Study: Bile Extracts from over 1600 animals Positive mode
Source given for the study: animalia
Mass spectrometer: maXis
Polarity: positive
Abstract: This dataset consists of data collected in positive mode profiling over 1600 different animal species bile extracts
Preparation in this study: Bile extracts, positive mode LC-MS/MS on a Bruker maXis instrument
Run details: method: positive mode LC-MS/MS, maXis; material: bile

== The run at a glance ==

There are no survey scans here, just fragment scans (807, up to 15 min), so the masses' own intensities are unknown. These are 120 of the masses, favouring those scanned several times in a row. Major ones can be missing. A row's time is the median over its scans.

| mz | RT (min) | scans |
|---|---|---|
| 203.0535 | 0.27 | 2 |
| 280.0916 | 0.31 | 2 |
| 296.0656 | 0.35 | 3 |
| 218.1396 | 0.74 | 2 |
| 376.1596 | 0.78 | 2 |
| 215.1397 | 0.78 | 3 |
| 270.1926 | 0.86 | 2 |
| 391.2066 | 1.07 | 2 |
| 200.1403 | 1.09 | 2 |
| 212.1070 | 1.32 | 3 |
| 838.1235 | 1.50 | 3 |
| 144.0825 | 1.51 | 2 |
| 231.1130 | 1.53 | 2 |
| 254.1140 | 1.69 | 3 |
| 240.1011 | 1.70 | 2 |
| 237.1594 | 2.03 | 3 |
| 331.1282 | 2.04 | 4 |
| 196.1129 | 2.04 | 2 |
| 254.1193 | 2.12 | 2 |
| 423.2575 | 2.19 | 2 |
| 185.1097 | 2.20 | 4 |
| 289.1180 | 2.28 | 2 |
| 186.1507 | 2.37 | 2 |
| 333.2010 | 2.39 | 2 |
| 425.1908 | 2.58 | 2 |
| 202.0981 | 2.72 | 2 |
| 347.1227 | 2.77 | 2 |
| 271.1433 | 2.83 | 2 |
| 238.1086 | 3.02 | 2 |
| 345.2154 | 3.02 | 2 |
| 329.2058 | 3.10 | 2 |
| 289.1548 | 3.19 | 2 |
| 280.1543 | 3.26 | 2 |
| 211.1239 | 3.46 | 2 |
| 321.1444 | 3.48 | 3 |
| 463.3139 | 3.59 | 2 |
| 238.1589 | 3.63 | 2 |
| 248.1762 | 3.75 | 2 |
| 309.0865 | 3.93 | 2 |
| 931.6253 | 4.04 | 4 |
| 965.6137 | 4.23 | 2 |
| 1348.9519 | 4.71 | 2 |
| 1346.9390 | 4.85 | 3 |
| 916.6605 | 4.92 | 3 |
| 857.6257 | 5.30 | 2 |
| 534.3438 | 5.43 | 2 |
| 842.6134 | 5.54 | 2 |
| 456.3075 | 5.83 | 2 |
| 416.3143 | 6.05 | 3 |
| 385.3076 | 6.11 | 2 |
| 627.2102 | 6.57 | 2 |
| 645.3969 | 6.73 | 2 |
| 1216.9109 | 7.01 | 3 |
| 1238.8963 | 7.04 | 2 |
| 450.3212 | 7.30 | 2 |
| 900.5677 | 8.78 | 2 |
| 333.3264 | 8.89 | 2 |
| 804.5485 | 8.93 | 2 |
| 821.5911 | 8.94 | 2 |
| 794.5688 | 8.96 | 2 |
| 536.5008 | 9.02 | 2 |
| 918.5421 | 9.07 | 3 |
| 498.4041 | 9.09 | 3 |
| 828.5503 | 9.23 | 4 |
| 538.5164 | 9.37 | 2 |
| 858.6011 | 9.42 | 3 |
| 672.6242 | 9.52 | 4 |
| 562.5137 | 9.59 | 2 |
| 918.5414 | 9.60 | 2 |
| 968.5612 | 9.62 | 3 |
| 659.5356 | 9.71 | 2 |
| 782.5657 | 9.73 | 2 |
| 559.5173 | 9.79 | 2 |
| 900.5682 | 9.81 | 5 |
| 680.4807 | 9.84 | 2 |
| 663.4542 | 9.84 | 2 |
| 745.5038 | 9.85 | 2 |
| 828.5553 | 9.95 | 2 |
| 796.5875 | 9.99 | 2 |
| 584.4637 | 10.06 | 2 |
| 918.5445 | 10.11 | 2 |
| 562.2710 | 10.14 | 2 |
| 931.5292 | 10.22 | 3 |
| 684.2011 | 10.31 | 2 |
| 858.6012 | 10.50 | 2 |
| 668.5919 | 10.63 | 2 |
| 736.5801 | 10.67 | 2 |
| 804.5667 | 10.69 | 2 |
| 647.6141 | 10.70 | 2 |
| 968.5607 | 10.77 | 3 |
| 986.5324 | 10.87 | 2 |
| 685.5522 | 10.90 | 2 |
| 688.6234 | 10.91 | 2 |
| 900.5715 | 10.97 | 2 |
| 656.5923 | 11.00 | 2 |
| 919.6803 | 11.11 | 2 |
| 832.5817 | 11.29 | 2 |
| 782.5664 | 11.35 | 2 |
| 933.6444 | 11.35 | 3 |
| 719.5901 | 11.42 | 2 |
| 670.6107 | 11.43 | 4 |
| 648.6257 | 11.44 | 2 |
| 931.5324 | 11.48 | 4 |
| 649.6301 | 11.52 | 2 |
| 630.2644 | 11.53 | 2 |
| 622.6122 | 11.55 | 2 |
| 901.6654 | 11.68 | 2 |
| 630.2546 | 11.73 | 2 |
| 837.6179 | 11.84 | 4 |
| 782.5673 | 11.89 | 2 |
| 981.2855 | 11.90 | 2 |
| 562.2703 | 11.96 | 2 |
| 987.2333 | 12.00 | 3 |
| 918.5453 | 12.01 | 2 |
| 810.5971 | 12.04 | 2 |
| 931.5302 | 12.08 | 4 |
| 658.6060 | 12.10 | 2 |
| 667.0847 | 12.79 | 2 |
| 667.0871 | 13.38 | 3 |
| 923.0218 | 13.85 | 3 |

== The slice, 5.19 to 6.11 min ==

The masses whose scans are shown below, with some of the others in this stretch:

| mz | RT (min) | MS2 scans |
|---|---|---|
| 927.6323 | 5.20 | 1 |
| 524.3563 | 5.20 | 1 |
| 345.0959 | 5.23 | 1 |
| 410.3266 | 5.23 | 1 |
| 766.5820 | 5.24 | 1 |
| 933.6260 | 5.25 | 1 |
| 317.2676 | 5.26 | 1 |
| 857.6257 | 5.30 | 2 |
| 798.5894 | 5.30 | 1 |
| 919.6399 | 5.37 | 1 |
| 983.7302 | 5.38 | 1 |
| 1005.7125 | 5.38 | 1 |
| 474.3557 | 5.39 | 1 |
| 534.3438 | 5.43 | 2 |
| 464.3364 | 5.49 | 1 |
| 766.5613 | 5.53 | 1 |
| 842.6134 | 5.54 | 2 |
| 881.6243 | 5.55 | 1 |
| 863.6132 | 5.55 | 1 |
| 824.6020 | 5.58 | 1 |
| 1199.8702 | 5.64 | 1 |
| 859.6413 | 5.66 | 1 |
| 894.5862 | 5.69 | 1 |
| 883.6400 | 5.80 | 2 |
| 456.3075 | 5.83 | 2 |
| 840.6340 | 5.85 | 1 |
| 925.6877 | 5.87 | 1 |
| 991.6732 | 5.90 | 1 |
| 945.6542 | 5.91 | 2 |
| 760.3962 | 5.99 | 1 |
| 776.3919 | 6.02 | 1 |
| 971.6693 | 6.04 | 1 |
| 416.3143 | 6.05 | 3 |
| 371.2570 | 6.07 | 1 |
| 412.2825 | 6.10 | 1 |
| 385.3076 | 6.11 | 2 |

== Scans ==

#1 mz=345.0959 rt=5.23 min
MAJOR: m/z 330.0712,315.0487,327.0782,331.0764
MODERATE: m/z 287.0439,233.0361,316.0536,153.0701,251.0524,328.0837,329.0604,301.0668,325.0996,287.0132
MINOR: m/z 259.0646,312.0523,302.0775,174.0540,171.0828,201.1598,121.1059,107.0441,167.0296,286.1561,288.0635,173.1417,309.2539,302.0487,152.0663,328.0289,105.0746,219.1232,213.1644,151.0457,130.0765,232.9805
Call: C18H17O7+; most likely C18H16O7 as [M+H]+. No structure assigned.

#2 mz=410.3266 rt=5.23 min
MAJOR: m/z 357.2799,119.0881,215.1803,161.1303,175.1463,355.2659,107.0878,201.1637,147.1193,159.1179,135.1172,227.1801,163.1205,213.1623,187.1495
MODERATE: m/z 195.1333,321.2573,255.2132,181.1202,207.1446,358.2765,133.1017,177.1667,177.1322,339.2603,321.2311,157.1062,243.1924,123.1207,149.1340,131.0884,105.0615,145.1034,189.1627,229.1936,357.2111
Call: The ion is C24H44NO4+. Some main peaks are unassigned, so the spectrum may be mixed.

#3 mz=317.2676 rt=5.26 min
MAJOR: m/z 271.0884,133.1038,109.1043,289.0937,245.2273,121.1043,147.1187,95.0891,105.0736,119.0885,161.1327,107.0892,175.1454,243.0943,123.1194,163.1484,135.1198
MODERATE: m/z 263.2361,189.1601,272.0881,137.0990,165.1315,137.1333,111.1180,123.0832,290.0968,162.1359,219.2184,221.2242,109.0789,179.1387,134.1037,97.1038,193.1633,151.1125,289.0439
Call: Tentative composition C18H37O4+. Some main peaks are unassigned, so the spectrum may be mixed.

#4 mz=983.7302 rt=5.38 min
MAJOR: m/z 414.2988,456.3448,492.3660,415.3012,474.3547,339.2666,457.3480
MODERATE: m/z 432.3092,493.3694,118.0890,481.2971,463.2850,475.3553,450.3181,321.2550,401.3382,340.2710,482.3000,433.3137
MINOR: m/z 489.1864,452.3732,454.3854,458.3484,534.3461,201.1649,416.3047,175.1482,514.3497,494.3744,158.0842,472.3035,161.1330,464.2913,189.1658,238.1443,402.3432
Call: Tentative composition C58H99N2O10+.
Fragment ions:
321.2550 C19H33N2O2+
339.2666 C19H35N2O3+
401.3382 C22H45N2O4+
450.3181 C33H40N+
452.3732 C27H50NO4+
492.3660 C36H46N+

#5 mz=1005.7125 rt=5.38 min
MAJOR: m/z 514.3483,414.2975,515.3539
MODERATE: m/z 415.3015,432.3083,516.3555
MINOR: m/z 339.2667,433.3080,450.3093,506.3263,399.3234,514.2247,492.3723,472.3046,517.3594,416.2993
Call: Tentative composition C58H98N2NaO10+.
Fragment ions:
432.3083 C24H43NNaO4+

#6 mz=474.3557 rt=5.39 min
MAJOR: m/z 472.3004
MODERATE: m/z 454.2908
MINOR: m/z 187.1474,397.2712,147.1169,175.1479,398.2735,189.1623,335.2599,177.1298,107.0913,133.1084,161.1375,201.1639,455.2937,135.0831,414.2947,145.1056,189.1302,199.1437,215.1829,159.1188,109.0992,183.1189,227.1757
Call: Tentative composition C29H48NO4+. Some main peaks are unassigned, so the spectrum may be mixed.

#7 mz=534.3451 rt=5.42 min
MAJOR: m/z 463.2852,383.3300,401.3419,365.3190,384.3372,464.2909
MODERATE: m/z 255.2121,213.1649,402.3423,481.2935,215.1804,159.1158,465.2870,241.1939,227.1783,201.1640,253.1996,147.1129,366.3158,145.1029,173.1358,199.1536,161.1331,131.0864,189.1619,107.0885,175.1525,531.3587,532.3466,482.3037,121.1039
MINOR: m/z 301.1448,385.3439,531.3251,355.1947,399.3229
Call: The ion is C27H52NO7S+. This scan alone may not settle the call.

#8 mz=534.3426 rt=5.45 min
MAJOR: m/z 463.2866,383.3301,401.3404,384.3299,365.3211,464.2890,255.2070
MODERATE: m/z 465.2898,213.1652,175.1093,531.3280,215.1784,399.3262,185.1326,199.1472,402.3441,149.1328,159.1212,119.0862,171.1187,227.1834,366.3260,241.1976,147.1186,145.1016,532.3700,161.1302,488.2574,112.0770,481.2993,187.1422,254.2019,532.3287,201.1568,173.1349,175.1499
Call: Tentative composition C27H52NO7S+.

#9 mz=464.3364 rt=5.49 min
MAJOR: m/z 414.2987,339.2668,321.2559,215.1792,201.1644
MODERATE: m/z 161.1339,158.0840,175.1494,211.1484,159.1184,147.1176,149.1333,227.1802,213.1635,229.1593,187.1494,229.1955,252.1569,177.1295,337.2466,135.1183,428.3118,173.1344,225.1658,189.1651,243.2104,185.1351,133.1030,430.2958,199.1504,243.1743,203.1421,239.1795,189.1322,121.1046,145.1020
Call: Tentatively COC1CCC2(C)C(C1)CC(O)C1C2CCC2(C)C(C(C)CCC(=O)NCC(=O)O)CCC12 or a related isomer (C27H45NO5, [M+H]+). Class: Steroids and steroid derivatives.
Chance of each structure for C27H45NO5 [M+H]+:
COC1CCC2(C)C(C1)CC(O)C1C2CCC2(C)C(C(C)CCC(=O)NCC(=O)O)CCC12 (36%)
COC1CC2CC(O)CCC2(C)C2CCC3(C)C(C(C)CCC(=O)NCC(=O)O)CCC3C12 (18%)
COC1CCC2(C)C(CCC3C2CC(O)C2(C)C(C(C)CCC(=O)NCC(=O)O)CCC32)C1 (6%)
something else (40%)
Fragment ions:
133.1030 C10H13+
135.1183 C10H15+
145.1020 C11H13+
147.1176 C11H15+
149.1333 C11H17+
159.1184 C12H15+
161.1339 C12H17+
173.1344 C13H17+
175.1494 C13H19+
177.1295 C12H17O+
187.1494 C14H19+
189.1651 C14H21+
199.1504 C15H19+
201.1644 C15H21+
211.1484 C16H19+
213.1635 C16H21+
215.1792 C16H23+
225.1658 C17H21+
227.1802 C17H23+
229.1593 C16H21O+
229.1955 C17H25+
239.1795 C18H23+
243.1743 C17H23O+
243.2104 C18H27+
414.2987 C26H40NO3+
430.2958 C26H40NO4+

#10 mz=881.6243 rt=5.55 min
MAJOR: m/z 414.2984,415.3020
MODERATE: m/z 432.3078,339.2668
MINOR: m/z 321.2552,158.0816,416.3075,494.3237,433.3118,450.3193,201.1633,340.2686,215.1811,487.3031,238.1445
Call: Tentatively CC(CCC(=O)NCC(=O)OC1CCC2(C)C(C1)CC(O)C1C2CCC2(C)C(C(C)CCC(=O)NCC(=O)O)CCC12)C1CCC2C3C(O)CC4CC(O)CCC4(C)C3CCC12C (C52H84N2O9, [M+H]+). This scan alone may not settle the call.
Chance of each structure for C52H84N2O9 [M+H]+:
CC(CCC(=O)NCC(=O)OC1CCC2(C)C(C1)CC(O)C1C2CCC2(C)C(C(C)CCC(=O)NCC(=O)O)CCC12)C1CCC2C3C(O)CC4CC(O)CCC4(C)C3CCC12C (55%)
CC(CCC(=O)NCC(=O)O)C1CCC2C3C(O)CC4CC(OC(=O)CNC(=O)CCC(C)C5CCC6C7CCC8CC(O)CCC8(C)C7CC(O)C56C)CCC4(C)C3CCC12C (7%)
something else (38%)
Fragment ions:
158.0816 C7H12NO3+
321.2552 C19H33N2O2+
339.2668 C19H35N2O3+

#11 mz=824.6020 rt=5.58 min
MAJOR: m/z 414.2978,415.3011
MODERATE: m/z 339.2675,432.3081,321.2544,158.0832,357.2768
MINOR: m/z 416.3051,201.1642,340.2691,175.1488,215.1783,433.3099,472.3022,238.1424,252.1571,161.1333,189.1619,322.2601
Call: The ion is C50H82NO8+. Class: Steroids and steroid derivatives.
Fragment ions:
158.0832 C7H12NO3+
175.1488 C13H19+
201.1642 C15H21+
339.2675 C24H35O+

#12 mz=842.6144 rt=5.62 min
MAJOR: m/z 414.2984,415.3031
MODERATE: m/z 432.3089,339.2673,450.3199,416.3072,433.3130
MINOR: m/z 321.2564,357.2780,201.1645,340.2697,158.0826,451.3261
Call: Tentative composition C50H84NO9+. This ion alone may not settle the call.
Fragment ions:
339.2673 C24H35O+

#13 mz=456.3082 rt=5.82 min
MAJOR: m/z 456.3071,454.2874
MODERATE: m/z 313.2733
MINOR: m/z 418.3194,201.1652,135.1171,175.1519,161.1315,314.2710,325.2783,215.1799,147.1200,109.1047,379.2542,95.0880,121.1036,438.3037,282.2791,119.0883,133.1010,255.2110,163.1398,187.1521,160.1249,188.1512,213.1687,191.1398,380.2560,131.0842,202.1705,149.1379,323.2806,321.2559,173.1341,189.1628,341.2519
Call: Tentative composition C26H43NNaO4+. This ion alone may not settle the call.

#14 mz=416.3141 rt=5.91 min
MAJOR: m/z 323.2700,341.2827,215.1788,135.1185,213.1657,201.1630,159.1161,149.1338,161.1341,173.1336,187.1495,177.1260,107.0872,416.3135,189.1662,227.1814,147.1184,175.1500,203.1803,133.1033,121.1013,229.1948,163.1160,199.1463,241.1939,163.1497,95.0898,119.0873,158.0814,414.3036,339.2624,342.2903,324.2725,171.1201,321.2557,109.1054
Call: The ion is C26H42NO3+. Class: Steroids and steroid derivatives.
Fragment ions:
107.0872 C8H11+
119.0873 C9H11+
121.1013 C9H13+
135.1185 C10H15+
147.1184 C11H15+
149.1338 C11H17+
158.0814 C7H12NO3+
161.1341 C12H17+
163.1497 C12H19+
173.1336 C13H17+
175.1500 C13H19+
187.1495 C14H19+
189.1662 C14H21+
201.1630 C15H21+
203.1803 C15H23+
213.1657 C16H21+
215.1788 C16H23+
227.1814 C17H23+ (loss of C9H19NO3)
229.1948 C17H25+ (loss of C9H17NO3)
341.2827 C24H37O+ (loss of C2H5NO2)
416.3135 C26H42NO3+ (precursor)

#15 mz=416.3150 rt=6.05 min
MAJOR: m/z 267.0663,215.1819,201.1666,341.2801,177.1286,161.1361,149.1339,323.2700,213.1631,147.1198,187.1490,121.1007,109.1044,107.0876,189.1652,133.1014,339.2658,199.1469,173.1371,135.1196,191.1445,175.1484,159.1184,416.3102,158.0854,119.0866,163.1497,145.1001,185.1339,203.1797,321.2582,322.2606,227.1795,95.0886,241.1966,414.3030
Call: The ion is C26H42NO3+. This scan alone may not settle the call.

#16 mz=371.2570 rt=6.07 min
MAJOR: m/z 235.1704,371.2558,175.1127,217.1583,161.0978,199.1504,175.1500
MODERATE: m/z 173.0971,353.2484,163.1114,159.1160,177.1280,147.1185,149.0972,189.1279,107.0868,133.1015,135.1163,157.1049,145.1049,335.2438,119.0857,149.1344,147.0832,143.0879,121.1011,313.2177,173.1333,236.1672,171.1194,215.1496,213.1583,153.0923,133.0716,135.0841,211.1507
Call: Level 2: C24H34O3 | [M+H]+ | CC(CCC(=O)O)C1CCC2C3=CC=C4CC(=O)CCC4(C)C3CCC21C Stereochemistry is not determined.
Fragment ions:
107.0868 C8H11+
119.0857 C9H11+
121.1011 C9H13+
133.1015 C10H13+
135.1163 C10H15+
147.1185 C11H15+
149.0972 C10H13O+
149.1344 C11H17+
153.0923 C9H13O2+
161.0978 C11H13O+
163.1114 C11H15O+
173.0971 C12H13O+ (loss of C12H22O2)
173.1333 C13H17+ (loss of C11H18O3)
175.1127 C12H15O+ (loss of C12H20O2)
175.1500 C13H19+ (loss of C11H16O3)
177.1280 C12H17O+ (loss of C12H18O2)
189.1279 C13H17O+ (loss of C11H18O2)
199.1504 C15H19+ (loss of C9H16O3)
211.1507 C16H19+ (loss of C8H16O3)
217.1583 C15H21O+ (loss of C9H14O2)
235.1704 C15H23O2+ (loss of C9H12O)
313.2177 C21H29O2+ (loss of C3H6O)
353.2484 C24H33O2+ (loss of H2O)
371.2558 C24H35O3+ (precursor)

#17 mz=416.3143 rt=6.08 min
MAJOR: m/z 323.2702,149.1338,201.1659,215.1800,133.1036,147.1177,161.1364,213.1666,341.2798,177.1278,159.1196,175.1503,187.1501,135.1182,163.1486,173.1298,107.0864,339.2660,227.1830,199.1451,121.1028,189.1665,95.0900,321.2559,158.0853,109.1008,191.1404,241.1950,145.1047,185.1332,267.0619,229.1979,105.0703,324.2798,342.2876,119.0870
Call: The ion is C26H42NO3+. Class: Steroids and steroid derivatives.
Fragment ions:
105.0703 C8H9+
107.0864 C8H11+
109.1008 C8H13+
119.0870 C9H11+
121.1028 C9H13+
135.1182 C10H15+
147.1177 C11H15+
149.1338 C11H17+
163.1486 C12H19+
175.1503 C13H19+
177.1278 C12H17O+
185.1332 C14H17+
187.1501 C14H19+
201.1659 C15H21+
213.1666 C16H21+
215.1800 C16H23+
229.1979 C17H25+ (loss of C9H17NO3)
241.1950 C18H25+ (loss of C8H17NO3)

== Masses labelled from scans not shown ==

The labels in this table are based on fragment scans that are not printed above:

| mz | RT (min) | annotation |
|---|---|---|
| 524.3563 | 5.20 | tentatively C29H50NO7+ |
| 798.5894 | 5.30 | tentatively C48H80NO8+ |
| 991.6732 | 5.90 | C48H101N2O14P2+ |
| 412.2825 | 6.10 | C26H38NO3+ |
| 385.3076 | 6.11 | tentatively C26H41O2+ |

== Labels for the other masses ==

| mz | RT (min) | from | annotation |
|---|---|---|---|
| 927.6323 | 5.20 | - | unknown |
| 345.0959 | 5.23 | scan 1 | probably C18H16O7 [M+H]+ |
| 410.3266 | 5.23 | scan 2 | probably C24H44NO4+ (the spectrum may be mixed) |
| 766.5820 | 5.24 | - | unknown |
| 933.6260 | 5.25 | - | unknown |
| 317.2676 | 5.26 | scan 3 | tentatively C18H37O4+ (the spectrum may be mixed) |
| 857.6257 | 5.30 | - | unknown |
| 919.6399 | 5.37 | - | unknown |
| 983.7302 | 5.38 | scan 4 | tentatively C58H99N2O10+ |
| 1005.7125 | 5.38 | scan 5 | tentatively C58H98N2NaO10+ |
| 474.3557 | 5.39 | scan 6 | tentatively C29H48NO4+ (the spectrum may be mixed) |
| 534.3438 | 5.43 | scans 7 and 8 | probably C27H52NO7S+ |
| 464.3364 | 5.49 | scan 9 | tentatively COC1CCC2(C)C(C1)CC(O)C1C2CCC2(C)C(C(C)CCC(=O)NCC(=O)O)CCC12 or an isomer, C27H45NO5 [M+H]+ |
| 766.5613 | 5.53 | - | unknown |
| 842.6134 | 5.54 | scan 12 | tentatively C50H84NO9+ |
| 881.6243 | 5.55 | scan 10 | tentatively CC(CCC(=O)NCC(=O)OC1CCC2(C)C(C1)CC(O)C1C2CCC2(C)C(C(C)CCC(=O)NCC(=O)O)CCC12)C1CCC2C3C(O)CC4CC(O)CCC4(C)C3CCC12C, C52H84N2O9 [M+H]+ |
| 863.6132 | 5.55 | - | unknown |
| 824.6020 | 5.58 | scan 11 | C50H82NO8+ |
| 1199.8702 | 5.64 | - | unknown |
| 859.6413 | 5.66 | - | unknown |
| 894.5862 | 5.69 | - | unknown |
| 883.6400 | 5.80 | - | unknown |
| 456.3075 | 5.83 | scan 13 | tentatively C26H43NNaO4+ |
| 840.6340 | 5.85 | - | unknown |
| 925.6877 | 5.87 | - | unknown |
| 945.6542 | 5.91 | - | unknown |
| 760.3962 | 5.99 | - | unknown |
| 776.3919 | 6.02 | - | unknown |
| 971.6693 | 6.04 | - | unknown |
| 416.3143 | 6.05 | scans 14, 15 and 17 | C26H42NO3+ |
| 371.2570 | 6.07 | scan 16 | putatively CC(CCC(=O)O)C1CCC2C3=CC=C4CC(=O)CCC4(C)C3CCC21C, C24H34O3 [M+H]+ |